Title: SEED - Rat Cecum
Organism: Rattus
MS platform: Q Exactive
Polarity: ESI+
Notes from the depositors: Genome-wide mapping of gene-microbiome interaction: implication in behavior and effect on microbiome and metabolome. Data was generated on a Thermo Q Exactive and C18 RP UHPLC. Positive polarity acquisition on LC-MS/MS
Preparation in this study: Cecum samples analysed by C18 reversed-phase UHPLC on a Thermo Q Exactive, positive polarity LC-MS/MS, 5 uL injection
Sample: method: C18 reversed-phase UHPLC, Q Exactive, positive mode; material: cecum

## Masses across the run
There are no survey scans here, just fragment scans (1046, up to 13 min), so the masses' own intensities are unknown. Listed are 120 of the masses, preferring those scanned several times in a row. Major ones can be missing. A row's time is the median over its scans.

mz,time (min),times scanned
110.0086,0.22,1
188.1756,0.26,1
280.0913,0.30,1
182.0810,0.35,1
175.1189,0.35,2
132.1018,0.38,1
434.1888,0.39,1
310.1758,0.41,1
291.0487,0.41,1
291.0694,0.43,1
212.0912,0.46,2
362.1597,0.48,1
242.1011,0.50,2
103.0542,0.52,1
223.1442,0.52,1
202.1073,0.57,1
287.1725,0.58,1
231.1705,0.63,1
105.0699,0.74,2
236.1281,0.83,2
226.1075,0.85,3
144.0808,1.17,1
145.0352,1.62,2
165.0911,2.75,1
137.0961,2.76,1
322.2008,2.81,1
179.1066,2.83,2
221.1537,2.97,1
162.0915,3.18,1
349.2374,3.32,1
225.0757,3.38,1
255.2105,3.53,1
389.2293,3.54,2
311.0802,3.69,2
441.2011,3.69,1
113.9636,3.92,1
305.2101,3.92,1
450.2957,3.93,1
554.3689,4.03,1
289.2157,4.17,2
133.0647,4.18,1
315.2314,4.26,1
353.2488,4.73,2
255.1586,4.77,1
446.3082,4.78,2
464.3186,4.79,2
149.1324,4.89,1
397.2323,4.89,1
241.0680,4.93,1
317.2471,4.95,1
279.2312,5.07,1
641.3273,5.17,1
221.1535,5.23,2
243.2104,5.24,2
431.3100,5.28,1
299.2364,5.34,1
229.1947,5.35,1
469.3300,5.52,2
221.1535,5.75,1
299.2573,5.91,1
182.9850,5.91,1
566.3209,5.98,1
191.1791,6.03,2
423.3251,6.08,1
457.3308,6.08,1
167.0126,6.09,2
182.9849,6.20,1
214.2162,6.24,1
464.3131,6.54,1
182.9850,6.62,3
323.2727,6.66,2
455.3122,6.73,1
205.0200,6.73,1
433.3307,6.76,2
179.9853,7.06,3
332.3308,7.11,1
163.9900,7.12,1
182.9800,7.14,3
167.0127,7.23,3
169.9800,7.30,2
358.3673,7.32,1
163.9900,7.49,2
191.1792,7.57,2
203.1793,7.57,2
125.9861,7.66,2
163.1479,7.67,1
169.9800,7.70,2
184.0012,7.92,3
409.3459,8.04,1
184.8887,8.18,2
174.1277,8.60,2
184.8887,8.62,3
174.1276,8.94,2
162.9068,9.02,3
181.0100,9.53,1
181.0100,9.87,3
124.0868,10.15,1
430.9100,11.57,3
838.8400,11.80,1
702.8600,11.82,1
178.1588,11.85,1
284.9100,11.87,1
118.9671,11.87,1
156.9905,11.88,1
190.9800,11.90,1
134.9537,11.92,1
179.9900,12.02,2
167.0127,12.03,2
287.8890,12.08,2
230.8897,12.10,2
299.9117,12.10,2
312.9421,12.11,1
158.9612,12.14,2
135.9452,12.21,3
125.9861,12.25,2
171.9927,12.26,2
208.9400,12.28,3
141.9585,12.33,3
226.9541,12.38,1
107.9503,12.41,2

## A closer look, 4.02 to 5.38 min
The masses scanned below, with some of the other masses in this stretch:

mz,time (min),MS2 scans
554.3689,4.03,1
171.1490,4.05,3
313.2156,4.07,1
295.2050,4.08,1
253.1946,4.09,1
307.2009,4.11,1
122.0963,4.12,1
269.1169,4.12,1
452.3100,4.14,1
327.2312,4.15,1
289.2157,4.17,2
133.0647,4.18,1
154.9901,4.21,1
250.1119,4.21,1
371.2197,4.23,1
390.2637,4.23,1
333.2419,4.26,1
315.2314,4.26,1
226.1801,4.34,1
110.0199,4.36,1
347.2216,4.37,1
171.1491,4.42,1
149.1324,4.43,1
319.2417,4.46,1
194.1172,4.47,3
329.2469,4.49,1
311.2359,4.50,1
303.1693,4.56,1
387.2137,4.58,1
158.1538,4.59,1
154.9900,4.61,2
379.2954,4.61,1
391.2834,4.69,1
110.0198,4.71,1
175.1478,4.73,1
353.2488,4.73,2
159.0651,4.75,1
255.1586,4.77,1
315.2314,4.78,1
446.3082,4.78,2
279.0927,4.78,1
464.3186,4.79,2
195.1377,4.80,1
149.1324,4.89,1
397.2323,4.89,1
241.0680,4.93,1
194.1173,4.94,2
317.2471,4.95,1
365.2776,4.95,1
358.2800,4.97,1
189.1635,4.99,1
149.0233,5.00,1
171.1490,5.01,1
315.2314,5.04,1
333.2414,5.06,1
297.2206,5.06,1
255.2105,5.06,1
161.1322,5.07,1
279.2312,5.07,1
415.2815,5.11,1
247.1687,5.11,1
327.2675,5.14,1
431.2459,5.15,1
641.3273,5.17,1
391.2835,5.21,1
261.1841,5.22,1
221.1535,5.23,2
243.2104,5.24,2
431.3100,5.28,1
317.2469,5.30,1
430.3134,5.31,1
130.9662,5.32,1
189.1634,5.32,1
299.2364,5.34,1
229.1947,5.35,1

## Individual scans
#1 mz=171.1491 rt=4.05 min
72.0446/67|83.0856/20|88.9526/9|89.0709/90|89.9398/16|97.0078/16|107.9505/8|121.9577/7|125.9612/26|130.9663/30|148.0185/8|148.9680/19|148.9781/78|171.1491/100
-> [M+H]+ of C9H18N2O; best candidate, uncertain: 3-Cyclohexyl-1,1-dimethylurea, CN(C)C(=O)NC1CCCCC1.

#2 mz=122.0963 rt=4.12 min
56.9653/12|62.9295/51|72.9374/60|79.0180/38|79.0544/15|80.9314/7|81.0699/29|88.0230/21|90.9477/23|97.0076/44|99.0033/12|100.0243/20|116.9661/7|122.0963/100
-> The ion is C8H12N+. A better scan would help confirm this.

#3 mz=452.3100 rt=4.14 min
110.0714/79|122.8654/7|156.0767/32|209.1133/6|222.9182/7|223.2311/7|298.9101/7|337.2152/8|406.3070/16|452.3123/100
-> C24H42N3O5+; most likely C24H41N3O5 as [M+H]+. No structure assigned. (p = 0.79).
Fragment ions: 110.0714 C5H8N3+; 156.0767 C6H10N3O2+; 209.1133 C7H17N2O5+; 337.2152 C23H29O2+; 406.3070 C23H40N3O3+; 452.3123 C24H42N3O5+ (precursor)
Chance of each structure for C24H41N3O5 [M+H]+: 0.12 O=C(O)CCCCCCCCCCCCCCCCC(=O)NC(Cc1cnc[nH]1)C(=O)O (in silico); 0.07 O=C(CCCCCCCC1OC1CCCCCCCCO)NC(Cc1cnc[nH]1)C(=O)O (in silico); 0.81 none of these

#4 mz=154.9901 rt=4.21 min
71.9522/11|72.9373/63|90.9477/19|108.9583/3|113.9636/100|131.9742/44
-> Reads as inorganic or metal-containing ion. (p = 0.80)

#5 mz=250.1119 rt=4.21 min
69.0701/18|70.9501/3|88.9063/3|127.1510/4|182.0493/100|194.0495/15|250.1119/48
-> [M+H]+ of C11H15N5S; best candidate, uncertain: N-(3-methylbut-2-enyl)-2-methylsulfanyl-7H-purin-6-amine, CSc1nc(NCC=C(C)C)c2[nH]cnc2n1. (p = 0.61).
Fragment ions: 69.0701 C5H9+; 182.0493 C6H8N5S+; 194.0495 C7H8N5S+; 250.1119 C11H16N5S+ (precursor)
Chance of each structure for C11H15N5S [M+H]+: 0.61 N-(3-methylbut-2-enyl)-2-methylsulfanyl-7H-purin-6-amine, CSc1nc(NCC=C(C)C)c2[nH]cnc2n1; 0.39 none of these

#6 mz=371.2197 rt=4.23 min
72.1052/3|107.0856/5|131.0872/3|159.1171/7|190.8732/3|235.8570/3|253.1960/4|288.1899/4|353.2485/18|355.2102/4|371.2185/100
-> Ion formula probably C21H32NaO4+. This ion alone may not settle the call.

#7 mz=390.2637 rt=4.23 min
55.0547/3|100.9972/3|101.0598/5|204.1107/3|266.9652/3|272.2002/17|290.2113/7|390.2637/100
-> The ion is C23H36NO4+. A better scan would help confirm this. (p = 0.95).
Fragment ions: 55.0547 C4H7+; 101.0598 C5H9O2+; 272.2002 C18H26NO+; 290.2113 C18H28NO2+; 390.2637 C23H36NO4+ (precursor)

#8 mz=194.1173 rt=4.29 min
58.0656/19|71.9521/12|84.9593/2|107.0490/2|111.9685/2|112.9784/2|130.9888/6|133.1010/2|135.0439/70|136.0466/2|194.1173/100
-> C11H16NO2+; most likely C11H16NO2 as [M]+. No structure assigned. (p = 0.80).
Fragment ions: 58.0656 C3H8N+; 135.0439 C8H7O2+; 194.1173 C11H16NO2+ (precursor)
Chance of each structure for C11H16NO2 [M]+: 0.48 (4-carboxyphenyl)methyl-trimethylazanium, C[N+](C)(C)Cc1ccc(C(=O)O)cc1; 0.03 (3-carboxyphenyl)methyl-trimethylazanium, C[N+](C)(C)Cc1cccc(C(=O)O)c1; 0.49 none of these

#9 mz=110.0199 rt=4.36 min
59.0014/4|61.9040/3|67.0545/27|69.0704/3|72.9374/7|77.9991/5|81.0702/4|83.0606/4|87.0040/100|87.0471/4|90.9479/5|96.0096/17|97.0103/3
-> Reads as inorganic or metal-containing ion. A better scan would help confirm this. (p = 0.90)

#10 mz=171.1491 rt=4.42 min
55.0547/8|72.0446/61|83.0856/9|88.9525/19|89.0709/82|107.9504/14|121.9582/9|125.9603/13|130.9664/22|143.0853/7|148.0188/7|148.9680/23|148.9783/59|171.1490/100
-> C9H19N2O+; most likely C9H18N2O as [M+H]+. No structure assigned.

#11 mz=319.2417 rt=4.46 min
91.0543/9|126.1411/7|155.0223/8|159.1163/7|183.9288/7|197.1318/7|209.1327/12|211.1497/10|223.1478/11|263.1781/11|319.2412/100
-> Ion formula probably C24H31+. (p = 0.71).
Fragment ions: 91.0543 C7H7+; 159.1163 C12H15+; 197.1318 C15H17+; 209.1327 C16H17+; 223.1478 C17H19+; 319.2412 C24H31+ (precursor)

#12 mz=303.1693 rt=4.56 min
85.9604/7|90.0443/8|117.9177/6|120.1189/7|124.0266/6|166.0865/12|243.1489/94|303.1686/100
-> C17H23N2O3+; most likely C17H22N2O3 as [M+H]+. No structure assigned. A better scan would help confirm this. (p = 0.83).
Fragment ions: 166.0865 C9H12NO2+; 243.1489 C15H19N2O+; 303.1686 C17H23N2O3+ (precursor)
Chance of each structure for C17H22N2O3 [M+H]+: 0.14 CCC1=C(C)C(=O)NC1=Cc1[nH]c(C)c(CCC(=O)O)c1C; 0.03 CCC1=C(C)C(=O)NC1=Cc1[nH]c(C)c(CC(=O)OC)c1C; 0.03 C=CC1=C(C)C(Cc2[nH]cc(CCC(=O)OC)c2C)NC1=O; 0.80 none of these

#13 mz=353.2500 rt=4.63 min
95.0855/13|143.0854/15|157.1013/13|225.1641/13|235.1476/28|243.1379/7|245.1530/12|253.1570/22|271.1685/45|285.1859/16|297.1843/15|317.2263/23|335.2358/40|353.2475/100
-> Ion formula probably C24H33O2+. (p = 0.80).
Fragment ions: 95.0855 C7H11+; 143.0854 C11H11+; 157.1013 C12H13+; 225.1641 C17H21+; 235.1476 C18H19+; 243.1379 C16H19O2+; 245.1530 C16H21O2+; 271.1685 C18H23O2+; 285.1859 C19H25O2+; 297.1843 C20H25O2+; 317.2263 C24H29+; 335.2358 C24H31O+; 353.2475 C24H33O2+ (precursor)

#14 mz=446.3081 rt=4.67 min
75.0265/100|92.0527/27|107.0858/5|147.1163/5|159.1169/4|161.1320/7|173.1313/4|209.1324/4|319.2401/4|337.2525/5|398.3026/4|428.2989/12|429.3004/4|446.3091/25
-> Ion formula probably C27H44NO2S+. (p = 0.72).
Fragment ions: 75.0265 C3H7S+; 92.0527 C3H10NS+; 107.0858 C8H11+; 147.1163 C11H15+; 159.1169 C12H15+; 161.1320 C12H17+; 337.2525 C24H33O+; 428.2989 C27H42NOS+; 446.3091 C27H44NO2S+ (precursor)
Chance of each structure: 0.17 CSCCNC(=O)CCC(C)C1CCC2C3C(O)C(O)C4CC(O)CCC4(C)C3CCC12C as [M+H-2H2O]+; 0.06 CSCCNC(=O)CCC(C)C1CCC2C3C(O)CC4CC(=O)CCC4(C)C3CCC12C as [M+H-H2O]+ (in silico); 0.77 none of these

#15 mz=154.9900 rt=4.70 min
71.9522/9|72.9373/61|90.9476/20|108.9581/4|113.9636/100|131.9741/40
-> Reads as inorganic or metal-containing ion. (p = 0.80)

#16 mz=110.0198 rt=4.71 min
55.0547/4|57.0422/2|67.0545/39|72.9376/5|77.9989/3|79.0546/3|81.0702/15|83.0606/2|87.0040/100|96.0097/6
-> No confident match or formula.

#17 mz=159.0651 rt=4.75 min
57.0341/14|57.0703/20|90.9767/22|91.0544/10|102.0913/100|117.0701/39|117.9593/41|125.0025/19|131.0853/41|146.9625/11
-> Reads as inorganic or metal-containing ion. A better scan would help confirm this. (p = 0.78)

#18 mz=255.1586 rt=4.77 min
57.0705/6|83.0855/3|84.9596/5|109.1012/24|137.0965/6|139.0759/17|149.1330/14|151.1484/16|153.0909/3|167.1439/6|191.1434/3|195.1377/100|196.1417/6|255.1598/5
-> C14H23O4+; most likely C14H22O4 as [M+H]+. No structure assigned. (p = 0.89).
Fragment ions: 57.0705 C4H9+; 109.1012 C8H13+; 137.0965 C9H13O+; 139.0759 C8H11O2+; 149.1330 C11H17+; 151.1484 C11H19+; 167.1439 C11H19O+; 195.1377 C12H19O2+; 255.1598 C14H23O4+ (precursor)

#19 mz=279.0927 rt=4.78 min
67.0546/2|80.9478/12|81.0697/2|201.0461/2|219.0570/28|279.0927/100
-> Ion formula probably C18H16OP+.

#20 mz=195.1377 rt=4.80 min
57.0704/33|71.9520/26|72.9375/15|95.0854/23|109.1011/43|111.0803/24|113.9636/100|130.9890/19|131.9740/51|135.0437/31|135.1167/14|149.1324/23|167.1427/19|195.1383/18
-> C12H19O2+; most likely C12H18O2 as [M+H]+. No structure assigned.

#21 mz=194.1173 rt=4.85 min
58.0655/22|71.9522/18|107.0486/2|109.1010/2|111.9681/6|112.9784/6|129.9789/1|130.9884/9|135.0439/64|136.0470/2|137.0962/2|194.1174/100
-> C11H16NO2+; most likely C11H16NO2 as [M]+. No structure assigned. (p = 0.81).
Fragment ions: 58.0655 C3H8N+; 135.0439 C8H7O2+; 194.1174 C11H16NO2+ (precursor)
Chance of each structure for C11H16NO2 [M]+: 0.48 (4-carboxyphenyl)methyl-trimethylazanium, C[N+](C)(C)Cc1ccc(C(=O)O)cc1; 0.03 (3-carboxyphenyl)methyl-trimethylazanium, C[N+](C)(C)Cc1cccc(C(=O)O)c1; 0.49 none of these

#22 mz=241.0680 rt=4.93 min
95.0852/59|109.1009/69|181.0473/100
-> [M+Na]+ of C9H14O6; best candidate, uncertain: triacetin, CC(=O)OCC(COC(C)=O)OC(C)=O. (p = 0.53).
Fragment ions: 95.0852 C7H11+; 181.0473 C7H10NaO4+
Chance of each structure for C9H14O6 [M+Na]+: 0.53 triacetin, CC(=O)OCC(COC(C)=O)OC(C)=O; 0.47 none of these

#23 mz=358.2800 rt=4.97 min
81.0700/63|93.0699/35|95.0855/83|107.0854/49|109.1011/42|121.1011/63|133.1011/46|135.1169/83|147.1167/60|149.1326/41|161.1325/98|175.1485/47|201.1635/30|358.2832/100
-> Low-mass fragments fit 149.1326 C11H17+, 147.1167 C11H15+, 135.1169 C10H15+, 133.1011 C10H13+, 121.1011 C9H13+, 109.1011 C8H13+, 107.0854 C8H11+, 95.0855 C7H11+, 93.0699 C7H9+, 81.0700 C6H9+.

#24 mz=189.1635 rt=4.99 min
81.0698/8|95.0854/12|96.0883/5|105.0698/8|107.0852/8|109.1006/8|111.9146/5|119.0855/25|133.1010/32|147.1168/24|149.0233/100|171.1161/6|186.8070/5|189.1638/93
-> The ion is C14H21+.

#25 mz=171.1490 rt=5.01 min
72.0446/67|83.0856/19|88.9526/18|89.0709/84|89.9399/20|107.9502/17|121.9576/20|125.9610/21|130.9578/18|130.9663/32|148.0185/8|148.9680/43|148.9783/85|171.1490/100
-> C9H19N2O+; most likely C9H18N2O as [M+H]+. No structure assigned.

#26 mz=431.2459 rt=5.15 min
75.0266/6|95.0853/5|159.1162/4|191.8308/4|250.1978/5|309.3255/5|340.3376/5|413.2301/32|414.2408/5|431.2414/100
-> Low-mass fragments fit 159.1162 C12H15+, 95.0853 C7H11+.

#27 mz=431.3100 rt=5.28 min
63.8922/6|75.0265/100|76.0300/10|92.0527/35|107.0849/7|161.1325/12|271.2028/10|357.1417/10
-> Low-mass fragments fit 161.1325 C12H17+, 107.0849 C8H11+.

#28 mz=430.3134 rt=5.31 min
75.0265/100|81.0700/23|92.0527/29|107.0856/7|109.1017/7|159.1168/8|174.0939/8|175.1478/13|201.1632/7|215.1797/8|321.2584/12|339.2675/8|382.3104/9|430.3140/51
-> C27H44NOS+; most likely C27H47NO3S as [M+H-2H2O]+. No structure assigned. (p = 0.79).
Fragment ions: 75.0265 C3H7S+; 81.0700 C6H9+; 92.0527 C3H10NS+; 107.0856 C8H11+; 109.1017 C8H13+; 159.1168 C12H15+; 174.0939 C8H16NOS+; 175.1478 C13H19+; 201.1632 C15H21+; 215.1797 C16H23+; 321.2584 C24H33+; 339.2675 C24H35O+; 382.3104 C26H40NO+; 430.3140 C27H44NOS+ (precursor)
Chance of each structure for C27H47NO3S [M+H-2H2O]+: 0.24 CSCCNC(=O)CCC(C)C1CCC2C3C(O)CC4CC(O)CCC4(C)C3CCC12C; 0.11 CSCCNC(=O)CCC(C)C1CCC2C3CC(O)C4CC(O)CCC4(C)C3CCC12C (in silico); 0.04 CSCCNC(=O)CCC(C)C1CCC2C3CCC4CC(O)CCC4(C)C3CC(O)C12C; 0.61 none of these

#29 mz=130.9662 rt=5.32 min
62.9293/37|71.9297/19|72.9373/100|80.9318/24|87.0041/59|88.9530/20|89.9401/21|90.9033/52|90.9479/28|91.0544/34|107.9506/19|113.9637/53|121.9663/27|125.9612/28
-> Reads as inorganic or metal-containing ion. (p = 0.80)

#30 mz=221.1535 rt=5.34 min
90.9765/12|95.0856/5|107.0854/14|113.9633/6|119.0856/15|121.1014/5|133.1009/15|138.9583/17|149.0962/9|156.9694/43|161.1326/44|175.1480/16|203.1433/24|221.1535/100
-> C14H21O2+; most likely C14H20O2 as [M+H]+. No structure assigned. (p = 0.88).
Fragment ions: 95.0856 C7H11+; 107.0854 C8H11+; 119.0856 C9H11+; 121.1014 C9H13+; 133.1009 C10H13+; 149.0962 C10H13O+; 161.1326 C12H17+; 175.1480 C13H19+; 203.1433 C14H19O+; 221.1535 C14H21O2+ (precursor)
Chance of each structure for C14H20O2 [M+H]+: 0.10 C=C1CCCC2(C)CC3OC(=O)CC3CC12; 0.90 none of these

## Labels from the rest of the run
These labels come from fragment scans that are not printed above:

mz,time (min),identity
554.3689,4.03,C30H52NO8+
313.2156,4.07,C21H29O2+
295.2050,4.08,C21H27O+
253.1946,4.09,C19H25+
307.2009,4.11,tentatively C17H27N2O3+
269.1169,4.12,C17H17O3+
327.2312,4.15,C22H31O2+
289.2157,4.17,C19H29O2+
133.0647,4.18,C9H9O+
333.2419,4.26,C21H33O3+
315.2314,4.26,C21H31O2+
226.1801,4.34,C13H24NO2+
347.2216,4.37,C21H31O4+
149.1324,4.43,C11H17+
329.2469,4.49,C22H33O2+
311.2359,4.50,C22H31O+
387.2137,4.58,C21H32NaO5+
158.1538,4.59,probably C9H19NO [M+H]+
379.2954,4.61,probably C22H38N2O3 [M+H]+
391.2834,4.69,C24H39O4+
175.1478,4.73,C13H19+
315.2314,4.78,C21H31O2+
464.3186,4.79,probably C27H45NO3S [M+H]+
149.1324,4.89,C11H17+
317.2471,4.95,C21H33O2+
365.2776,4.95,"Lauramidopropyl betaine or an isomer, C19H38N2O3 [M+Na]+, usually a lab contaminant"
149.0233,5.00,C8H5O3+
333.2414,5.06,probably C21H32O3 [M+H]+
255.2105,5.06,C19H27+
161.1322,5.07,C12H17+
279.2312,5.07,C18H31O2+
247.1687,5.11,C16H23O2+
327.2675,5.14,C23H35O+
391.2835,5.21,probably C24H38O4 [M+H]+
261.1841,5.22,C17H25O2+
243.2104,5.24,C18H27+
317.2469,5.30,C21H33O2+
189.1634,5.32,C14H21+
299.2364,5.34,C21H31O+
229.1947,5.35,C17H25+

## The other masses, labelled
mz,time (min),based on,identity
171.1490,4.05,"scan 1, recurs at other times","tentatively 3-Cyclohexyl-1,1-dimethylurea, C9H18N2O [M+H]+ (perhaps background, or a peak's tail)"
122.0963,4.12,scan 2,probably C8H12N+
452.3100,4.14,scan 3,probably C24H41N3O5 [M+H]+
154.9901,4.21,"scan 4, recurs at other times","probably an inorganic or metal-containing ion (perhaps background, or a peak's tail)"
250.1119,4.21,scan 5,"tentatively N-(3-methylbut-2-enyl)-2-methylsulfanyl-7H-purin-6-amine, C11H15N5S [M+H]+"
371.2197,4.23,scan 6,tentatively C21H32NaO4+
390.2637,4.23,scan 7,probably C23H36NO4+
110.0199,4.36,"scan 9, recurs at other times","probably an inorganic or metal-containing ion (perhaps background, or a peak's tail)"
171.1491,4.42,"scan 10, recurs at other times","probably C9H18N2O [M+H]+ (perhaps background, or a peak's tail)"
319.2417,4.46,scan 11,tentatively C24H31+
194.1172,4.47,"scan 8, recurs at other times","probably C11H16NO2 [M]+ (perhaps background, or a peak's tail)"
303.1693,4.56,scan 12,probably C17H22N2O3 [M+H]+
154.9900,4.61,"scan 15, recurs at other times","probably an inorganic or metal-containing ion (perhaps background, or a peak's tail)"
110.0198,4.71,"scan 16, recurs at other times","not assigned (perhaps background, or a peak's tail)"
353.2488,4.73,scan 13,tentatively C24H33O2+
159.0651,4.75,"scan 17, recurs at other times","probably an inorganic or metal-containing ion (perhaps background, or a peak's tail)"
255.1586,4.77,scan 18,probably C14H22O4 [M+H]+
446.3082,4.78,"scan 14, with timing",probably [M+H-H2O]+ of the molecule that gives 464.3186 (C27H45NO3S)
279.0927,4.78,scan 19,tentatively C18H16OP+
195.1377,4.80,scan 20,probably C12H18O2 [M+H]+
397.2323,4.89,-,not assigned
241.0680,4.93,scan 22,"tentatively triacetin, C9H14O6 [M+Na]+"
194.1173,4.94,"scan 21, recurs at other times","probably C11H16NO2 [M]+ (perhaps background, or a peak's tail)"
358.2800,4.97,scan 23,not assigned
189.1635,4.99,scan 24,probably C14H21+
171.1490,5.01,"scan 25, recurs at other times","probably C9H18N2O [M+H]+ (perhaps background, or a peak's tail)"
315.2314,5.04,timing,probably [M+H-H2O]+ of the molecule that gives 333.2414 (C21H32O3)
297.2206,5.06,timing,probably [M+H-2H2O]+ of the molecule that gives 333.2414 (C21H32O3)
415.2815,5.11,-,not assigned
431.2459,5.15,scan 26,not assigned
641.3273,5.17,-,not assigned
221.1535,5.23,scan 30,probably C14H20O2 [M+H]+
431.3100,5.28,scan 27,not assigned
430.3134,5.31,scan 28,probably C27H47NO3S [M+H-2H2O]+
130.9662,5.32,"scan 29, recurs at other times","probably an inorganic or metal-containing ion (perhaps background, or a peak's tail)"

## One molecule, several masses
- At 4.79 min, 2 masses probably come from one molecule, C27H45NO3S: 464.3186 [M+H]+ and 446.3082 [M+H-H2O]+.
- At 5.06 min, 3 masses probably come from one molecule, C21H32O3: 333.2414 [M+H]+, 315.2314 [M+H-H2O]+ and 297.2206 [M+H-2H2O]+.